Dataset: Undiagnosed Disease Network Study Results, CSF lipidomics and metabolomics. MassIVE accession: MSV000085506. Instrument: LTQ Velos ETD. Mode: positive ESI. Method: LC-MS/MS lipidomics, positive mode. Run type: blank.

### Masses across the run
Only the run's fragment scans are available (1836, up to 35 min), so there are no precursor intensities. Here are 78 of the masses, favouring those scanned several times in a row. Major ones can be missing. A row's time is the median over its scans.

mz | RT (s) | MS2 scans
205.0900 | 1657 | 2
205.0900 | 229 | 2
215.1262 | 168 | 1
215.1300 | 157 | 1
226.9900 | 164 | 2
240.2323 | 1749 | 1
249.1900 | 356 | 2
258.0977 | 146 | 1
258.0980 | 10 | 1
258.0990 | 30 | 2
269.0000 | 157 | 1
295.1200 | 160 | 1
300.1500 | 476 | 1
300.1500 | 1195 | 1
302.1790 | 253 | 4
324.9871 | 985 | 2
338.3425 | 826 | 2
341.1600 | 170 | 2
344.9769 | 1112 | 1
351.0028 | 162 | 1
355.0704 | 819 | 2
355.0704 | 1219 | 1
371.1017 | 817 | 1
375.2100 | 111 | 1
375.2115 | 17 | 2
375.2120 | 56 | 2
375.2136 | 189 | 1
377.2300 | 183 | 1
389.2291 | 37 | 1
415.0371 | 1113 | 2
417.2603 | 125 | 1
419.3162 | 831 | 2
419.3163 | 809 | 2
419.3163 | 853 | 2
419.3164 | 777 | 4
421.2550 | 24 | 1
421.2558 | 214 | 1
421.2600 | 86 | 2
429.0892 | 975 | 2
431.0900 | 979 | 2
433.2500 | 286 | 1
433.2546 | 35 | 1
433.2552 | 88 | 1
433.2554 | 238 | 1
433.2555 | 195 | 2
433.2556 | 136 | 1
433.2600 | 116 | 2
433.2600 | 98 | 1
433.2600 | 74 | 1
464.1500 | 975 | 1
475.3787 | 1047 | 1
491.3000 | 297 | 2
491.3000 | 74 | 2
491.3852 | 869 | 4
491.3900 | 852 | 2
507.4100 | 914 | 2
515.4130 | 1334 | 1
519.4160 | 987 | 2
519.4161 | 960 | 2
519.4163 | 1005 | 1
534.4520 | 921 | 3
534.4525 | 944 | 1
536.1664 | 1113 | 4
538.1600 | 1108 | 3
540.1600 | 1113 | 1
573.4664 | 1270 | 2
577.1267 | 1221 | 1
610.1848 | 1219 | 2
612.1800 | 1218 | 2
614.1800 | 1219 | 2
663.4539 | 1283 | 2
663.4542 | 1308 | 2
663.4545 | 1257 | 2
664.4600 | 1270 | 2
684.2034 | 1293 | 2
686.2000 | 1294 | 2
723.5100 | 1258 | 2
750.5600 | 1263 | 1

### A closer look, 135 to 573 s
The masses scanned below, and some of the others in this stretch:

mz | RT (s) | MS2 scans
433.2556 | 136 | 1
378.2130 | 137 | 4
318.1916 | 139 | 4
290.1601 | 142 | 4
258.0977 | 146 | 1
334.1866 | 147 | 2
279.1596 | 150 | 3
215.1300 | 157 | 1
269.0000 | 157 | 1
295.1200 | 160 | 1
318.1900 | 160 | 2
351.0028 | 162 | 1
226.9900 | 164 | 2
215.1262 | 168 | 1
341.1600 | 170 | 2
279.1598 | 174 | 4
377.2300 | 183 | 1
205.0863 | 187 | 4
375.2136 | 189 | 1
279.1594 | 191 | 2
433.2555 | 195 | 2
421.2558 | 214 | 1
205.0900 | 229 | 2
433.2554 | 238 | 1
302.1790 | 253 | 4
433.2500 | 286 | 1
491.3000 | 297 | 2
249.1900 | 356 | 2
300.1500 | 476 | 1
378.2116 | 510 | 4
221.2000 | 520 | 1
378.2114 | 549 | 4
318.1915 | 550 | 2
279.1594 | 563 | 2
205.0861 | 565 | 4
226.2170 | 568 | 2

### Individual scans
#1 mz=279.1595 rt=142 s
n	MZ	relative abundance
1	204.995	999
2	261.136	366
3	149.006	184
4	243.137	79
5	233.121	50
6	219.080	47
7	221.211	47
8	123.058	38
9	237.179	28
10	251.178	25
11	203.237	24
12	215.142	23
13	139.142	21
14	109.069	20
Composition C16H23O4+; not identified further. A better scan would help confirm this. Some main peaks are unassigned, so the spectrum may be mixed.

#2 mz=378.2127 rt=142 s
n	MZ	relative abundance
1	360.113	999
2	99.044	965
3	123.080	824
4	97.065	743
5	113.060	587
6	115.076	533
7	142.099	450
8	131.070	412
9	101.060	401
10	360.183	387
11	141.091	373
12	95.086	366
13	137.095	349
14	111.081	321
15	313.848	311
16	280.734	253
Best ion formula, uncertain: C17H32NO8+. This spectrum alone may not be enough to confirm it.

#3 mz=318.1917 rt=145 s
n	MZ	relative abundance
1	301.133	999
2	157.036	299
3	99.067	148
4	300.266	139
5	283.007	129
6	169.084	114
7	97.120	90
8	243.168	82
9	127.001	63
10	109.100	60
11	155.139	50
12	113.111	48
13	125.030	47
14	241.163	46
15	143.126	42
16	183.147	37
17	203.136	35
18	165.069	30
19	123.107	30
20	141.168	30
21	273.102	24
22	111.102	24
Composition C15H28NO6+; not identified further. A better scan would help confirm this. Some main peaks are unassigned, so the spectrum may be mixed.

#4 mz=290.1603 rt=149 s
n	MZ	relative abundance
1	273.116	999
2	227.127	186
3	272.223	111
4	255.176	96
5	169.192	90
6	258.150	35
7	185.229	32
Composition C13H24NO6+; not identified further. A better scan would help confirm this. Some main peaks are unassigned, so the spectrum may be mixed.

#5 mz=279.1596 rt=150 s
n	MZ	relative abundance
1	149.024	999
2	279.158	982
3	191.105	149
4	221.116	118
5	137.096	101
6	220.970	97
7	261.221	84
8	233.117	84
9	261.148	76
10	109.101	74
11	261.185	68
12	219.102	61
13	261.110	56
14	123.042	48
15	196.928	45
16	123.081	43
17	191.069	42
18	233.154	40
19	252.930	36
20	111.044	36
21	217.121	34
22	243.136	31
Likely formula C16H22O4 ([M+H]+, ion C16H23O4+).

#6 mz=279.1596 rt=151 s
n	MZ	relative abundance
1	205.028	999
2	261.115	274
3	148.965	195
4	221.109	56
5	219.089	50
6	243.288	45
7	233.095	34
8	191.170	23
Composition C16H23O4+; not identified further. A better scan would help confirm this. Some main peaks are unassigned, so the spectrum may be mixed.

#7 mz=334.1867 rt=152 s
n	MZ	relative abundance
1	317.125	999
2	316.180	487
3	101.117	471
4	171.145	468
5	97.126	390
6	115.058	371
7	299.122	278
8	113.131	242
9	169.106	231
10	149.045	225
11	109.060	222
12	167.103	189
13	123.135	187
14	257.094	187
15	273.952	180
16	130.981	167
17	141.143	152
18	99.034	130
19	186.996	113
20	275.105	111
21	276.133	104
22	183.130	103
Composition C15H28NO7+; not identified further. A better scan would help confirm this. Some main peaks are unassigned, so the spectrum may be mixed.

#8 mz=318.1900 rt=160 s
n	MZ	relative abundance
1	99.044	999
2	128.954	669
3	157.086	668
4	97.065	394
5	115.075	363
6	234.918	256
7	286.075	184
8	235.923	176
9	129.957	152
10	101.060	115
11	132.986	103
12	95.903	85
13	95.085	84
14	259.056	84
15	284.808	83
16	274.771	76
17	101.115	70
Likely formula C15H24O6 ([M+NH4]+, ion C15H28NO6+). A better scan would help confirm this.

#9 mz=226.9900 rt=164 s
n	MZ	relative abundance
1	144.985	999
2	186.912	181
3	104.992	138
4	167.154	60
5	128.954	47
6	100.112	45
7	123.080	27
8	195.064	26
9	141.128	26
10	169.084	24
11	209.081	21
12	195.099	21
Reads as inorganic or metal-containing ion.

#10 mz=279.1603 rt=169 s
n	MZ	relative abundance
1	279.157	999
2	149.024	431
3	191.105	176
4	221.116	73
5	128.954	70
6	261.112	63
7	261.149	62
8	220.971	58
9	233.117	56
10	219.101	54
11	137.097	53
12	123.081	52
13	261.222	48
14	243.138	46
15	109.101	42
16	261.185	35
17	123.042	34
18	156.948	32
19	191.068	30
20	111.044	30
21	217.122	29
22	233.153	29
Precursor loses H2O to 261.149, 2 H2O to 243.138, C2H6O to 233.117. Likely formula C16H22O4 ([M+H]+, ion C16H23O4+). Class: Benzene and substituted derivatives.
Possible structures for C16H22O4 [M+H]+ (probability): Dibutyl phthalate, CCCCOC(=O)c1ccccc1C(=O)OCCCC: 0.14; Octyl hydrogen phthalate, CCCCCCCCOC(=O)c1ccccc1C(=O)O: 0.05; Diisobutyl phthalate, CC(C)COC(=O)c1ccccc1C(=O)OCC(C)C: 0.04; none of these: 0.77

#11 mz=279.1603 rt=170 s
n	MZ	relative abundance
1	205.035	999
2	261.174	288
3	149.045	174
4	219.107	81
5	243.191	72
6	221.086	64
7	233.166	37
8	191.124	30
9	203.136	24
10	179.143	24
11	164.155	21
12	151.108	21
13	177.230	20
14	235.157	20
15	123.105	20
Composition C16H23O4+; not identified further. A better scan would help confirm this. Some main peaks are unassigned, so the spectrum may be mixed.

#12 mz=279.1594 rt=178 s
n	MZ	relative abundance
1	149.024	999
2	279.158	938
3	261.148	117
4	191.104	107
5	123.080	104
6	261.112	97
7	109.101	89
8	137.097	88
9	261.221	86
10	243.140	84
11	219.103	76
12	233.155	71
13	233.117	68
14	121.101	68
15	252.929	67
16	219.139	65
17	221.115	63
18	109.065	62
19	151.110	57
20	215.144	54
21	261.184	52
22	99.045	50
Precursor loses H2O to 261.148. Likely formula C16H22O4 ([M+H]+, ion C16H23O4+).
Possible structures for C16H22O4 [M+H]+ (probability): Dibutyl phthalate, CCCCOC(=O)c1ccccc1C(=O)OCCCC: 0.16; Octyl hydrogen phthalate, CCCCCCCCOC(=O)c1ccccc1C(=O)O: 0.05; Diisobutyl phthalate, CC(C)COC(=O)c1ccccc1C(=O)OCC(C)C: 0.04; none of these: 0.75

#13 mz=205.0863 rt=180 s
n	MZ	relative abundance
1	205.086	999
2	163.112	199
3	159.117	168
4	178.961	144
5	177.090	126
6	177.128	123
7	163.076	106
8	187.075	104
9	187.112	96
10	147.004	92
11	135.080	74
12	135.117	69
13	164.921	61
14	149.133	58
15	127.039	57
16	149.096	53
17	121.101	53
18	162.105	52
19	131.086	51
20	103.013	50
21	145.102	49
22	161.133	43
Precursor loses H2O to 187.075, CO to 177.090, C2H2O to 163.076, C6H6 to 127.039. Best ion formula, uncertain: C12H13O3+.

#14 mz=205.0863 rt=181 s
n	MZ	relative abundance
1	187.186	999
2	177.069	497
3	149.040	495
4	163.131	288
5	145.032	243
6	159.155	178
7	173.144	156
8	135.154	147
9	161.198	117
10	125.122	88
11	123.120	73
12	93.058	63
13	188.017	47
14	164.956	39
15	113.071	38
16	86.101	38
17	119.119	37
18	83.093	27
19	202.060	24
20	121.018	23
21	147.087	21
Best ion formula, uncertain: C12H13O3+. A better scan would help confirm this. Some main peaks are unassigned, so the spectrum may be mixed.

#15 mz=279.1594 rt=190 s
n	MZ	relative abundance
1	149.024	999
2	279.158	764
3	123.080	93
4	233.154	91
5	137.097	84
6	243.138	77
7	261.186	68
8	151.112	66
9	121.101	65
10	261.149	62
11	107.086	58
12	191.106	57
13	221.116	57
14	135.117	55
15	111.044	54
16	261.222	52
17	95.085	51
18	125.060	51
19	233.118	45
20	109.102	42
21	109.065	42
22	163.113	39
Likely formula C16H22O4 ([M+H]+, ion C16H23O4+).
Possible structures for C16H22O4 [M+H]+ (probability): Dibutyl phthalate, CCCCOC(=O)c1ccccc1C(=O)OCCCC: 0.16; bis(prop-1-ynyl) decanedioate, CC#COC(=O)CCCCCCCCC(=O)OC#CC: 0.03; Diisobutyl phthalate, CC(C)COC(=O)c1ccccc1C(=O)OCC(C)C: 0.03; none of these: 0.78

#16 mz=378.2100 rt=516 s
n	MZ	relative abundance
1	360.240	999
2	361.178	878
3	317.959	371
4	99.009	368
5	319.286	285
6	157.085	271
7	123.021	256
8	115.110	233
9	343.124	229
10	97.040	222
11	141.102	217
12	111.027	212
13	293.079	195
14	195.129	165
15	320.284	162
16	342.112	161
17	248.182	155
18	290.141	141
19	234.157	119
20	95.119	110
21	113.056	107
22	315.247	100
Small ions: 99.009 C4H3O3+, 97.040 C4H5N2O+. Formula: undetermined. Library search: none.

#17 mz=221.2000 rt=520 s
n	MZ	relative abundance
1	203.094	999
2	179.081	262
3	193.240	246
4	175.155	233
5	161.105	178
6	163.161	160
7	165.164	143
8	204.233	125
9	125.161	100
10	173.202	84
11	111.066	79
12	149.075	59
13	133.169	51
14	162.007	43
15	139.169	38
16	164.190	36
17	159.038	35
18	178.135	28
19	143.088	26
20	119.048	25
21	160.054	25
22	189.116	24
Small ions: 173.202 C10H25N2+, 165.164 C12H21+. Formula: undetermined. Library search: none.

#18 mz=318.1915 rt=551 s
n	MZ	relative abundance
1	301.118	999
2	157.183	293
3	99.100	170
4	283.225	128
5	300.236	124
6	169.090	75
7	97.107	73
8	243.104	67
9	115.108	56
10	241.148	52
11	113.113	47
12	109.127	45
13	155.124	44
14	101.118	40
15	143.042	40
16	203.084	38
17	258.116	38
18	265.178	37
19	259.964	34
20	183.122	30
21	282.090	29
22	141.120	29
Composition C15H28NO6+; not identified further. A better scan would help confirm this. Some main peaks are unassigned, so the spectrum may be mixed.

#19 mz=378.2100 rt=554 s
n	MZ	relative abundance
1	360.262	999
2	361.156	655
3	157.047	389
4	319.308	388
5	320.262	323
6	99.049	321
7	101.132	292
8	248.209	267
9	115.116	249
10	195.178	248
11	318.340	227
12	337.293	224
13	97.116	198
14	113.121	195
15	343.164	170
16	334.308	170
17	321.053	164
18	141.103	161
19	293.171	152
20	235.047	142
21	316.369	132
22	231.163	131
Small ions: 141.103 C7H13N2O+, 101.132 C7H17+. Formula: undetermined. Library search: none.

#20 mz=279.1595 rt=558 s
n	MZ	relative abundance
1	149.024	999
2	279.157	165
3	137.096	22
[M+H]+ of C16H22O4; a weak lead is Dibutyl phthalate, CCCCOC(=O)c1ccccc1C(=O)OCCCC or something close to it. Class: Benzene and substituted derivatives.

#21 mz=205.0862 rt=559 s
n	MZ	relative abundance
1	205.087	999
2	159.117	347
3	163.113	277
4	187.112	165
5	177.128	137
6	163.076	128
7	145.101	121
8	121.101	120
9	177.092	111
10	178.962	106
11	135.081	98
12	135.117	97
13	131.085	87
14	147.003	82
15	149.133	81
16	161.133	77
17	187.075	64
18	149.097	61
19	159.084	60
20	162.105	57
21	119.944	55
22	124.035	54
Precursor loses H2O to 187.075, CO to 177.092, C2H2O to 163.076, C2H2O3 to 131.085. Best ion formula, uncertain: C12H13O3+. A better scan would help confirm this.

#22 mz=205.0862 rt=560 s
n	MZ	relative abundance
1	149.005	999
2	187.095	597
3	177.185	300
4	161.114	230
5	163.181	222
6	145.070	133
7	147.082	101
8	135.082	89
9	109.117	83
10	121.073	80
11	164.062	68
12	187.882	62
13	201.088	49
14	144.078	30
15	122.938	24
Best ion formula, uncertain: C12H13O3+. A better scan would help confirm this. Some main peaks are unassigned, so the spectrum may be mixed.

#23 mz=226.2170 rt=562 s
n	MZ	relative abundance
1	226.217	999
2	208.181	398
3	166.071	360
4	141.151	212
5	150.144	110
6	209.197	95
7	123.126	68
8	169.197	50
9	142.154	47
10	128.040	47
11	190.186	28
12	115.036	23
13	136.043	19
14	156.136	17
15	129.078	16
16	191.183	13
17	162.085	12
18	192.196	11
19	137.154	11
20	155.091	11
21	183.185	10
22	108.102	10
Best ion formula, uncertain: C14H28NO+.

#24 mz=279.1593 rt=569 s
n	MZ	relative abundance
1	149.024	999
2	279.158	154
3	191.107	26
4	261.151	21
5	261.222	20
[M+H]+ of C16H22O4; a weak lead is Dibutyl phthalate, CCCCOC(=O)c1ccccc1C(=O)OCCCC or something close to it. Class: Benzene and substituted derivatives.

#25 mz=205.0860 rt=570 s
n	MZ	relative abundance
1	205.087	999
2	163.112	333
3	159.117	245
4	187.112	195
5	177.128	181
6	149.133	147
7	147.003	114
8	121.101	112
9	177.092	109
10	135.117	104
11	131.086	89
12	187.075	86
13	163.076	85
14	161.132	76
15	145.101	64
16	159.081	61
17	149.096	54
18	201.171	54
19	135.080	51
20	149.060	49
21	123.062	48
Precursor loses H2O to 187.075, CO to 177.092, C2H2O to 163.076, C2H2O3 to 131.086. Composition C12H13O3+; not identified further. A better scan would help confirm this.

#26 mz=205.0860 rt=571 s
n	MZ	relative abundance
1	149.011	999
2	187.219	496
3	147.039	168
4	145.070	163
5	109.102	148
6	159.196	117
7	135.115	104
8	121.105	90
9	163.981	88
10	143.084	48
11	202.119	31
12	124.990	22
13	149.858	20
Best ion formula, uncertain: C12H13O3+. A better scan would help confirm this. Some main peaks are unassigned, so the spectrum may be mixed.

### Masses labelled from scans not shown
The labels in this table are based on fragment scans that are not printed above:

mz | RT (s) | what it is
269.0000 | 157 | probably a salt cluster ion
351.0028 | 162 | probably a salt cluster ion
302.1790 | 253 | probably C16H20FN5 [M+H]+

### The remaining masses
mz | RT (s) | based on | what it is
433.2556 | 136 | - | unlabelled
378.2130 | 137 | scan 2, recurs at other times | tentatively C17H32NO8+ (perhaps background, or a peak's tail)
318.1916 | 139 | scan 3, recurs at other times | probably C15H28NO6+ (the spectrum may be mixed) (perhaps background, or a peak's tail)
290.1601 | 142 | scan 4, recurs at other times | probably C13H24NO6+ (the spectrum may be mixed) (perhaps background, or a peak's tail)
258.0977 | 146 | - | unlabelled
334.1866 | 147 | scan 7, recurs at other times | probably C15H28NO7+ (the spectrum may be mixed) (perhaps background, or a peak's tail)
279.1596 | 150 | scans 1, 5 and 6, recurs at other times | probably C16H22O4 [M+H]+ (perhaps background, or a peak's tail)
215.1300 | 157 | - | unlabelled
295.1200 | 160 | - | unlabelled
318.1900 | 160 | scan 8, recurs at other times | probably C15H24O6 [M+NH4]+ (perhaps background, or a peak's tail)
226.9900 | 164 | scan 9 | probably an inorganic or metal-containing ion
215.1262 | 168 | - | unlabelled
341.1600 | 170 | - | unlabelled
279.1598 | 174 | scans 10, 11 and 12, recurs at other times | probably C16H22O4 [M+H]+ (perhaps background, or a peak's tail)
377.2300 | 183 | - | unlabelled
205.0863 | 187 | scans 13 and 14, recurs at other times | tentatively C12H13O3+ (perhaps background, or a peak's tail)
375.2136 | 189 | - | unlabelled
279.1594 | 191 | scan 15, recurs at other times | probably C16H22O4 [M+H]+ (perhaps background, or a peak's tail)
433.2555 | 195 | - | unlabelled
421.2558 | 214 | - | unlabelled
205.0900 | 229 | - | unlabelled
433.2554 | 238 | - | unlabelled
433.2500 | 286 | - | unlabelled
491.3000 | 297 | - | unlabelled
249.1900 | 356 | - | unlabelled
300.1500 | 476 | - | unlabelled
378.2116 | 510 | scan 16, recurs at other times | unlabelled (perhaps background, or a peak's tail)
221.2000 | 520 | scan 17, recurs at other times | unlabelled (perhaps background, or a peak's tail)
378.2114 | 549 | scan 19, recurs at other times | unlabelled (perhaps background, or a peak's tail)
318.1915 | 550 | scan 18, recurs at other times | probably C15H28NO6+ (the spectrum may be mixed) (perhaps background, or a peak's tail)
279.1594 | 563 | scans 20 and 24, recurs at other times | tentatively Dibutyl phthalate or an isomer, C16H22O4 [M+H]+, usually a lab contaminant (perhaps background, or a peak's tail)
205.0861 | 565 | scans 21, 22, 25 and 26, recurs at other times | tentatively C12H13O3+ (perhaps background, or a peak's tail)
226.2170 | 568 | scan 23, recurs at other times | tentatively C14H28NO+ (perhaps background, or a peak's tail)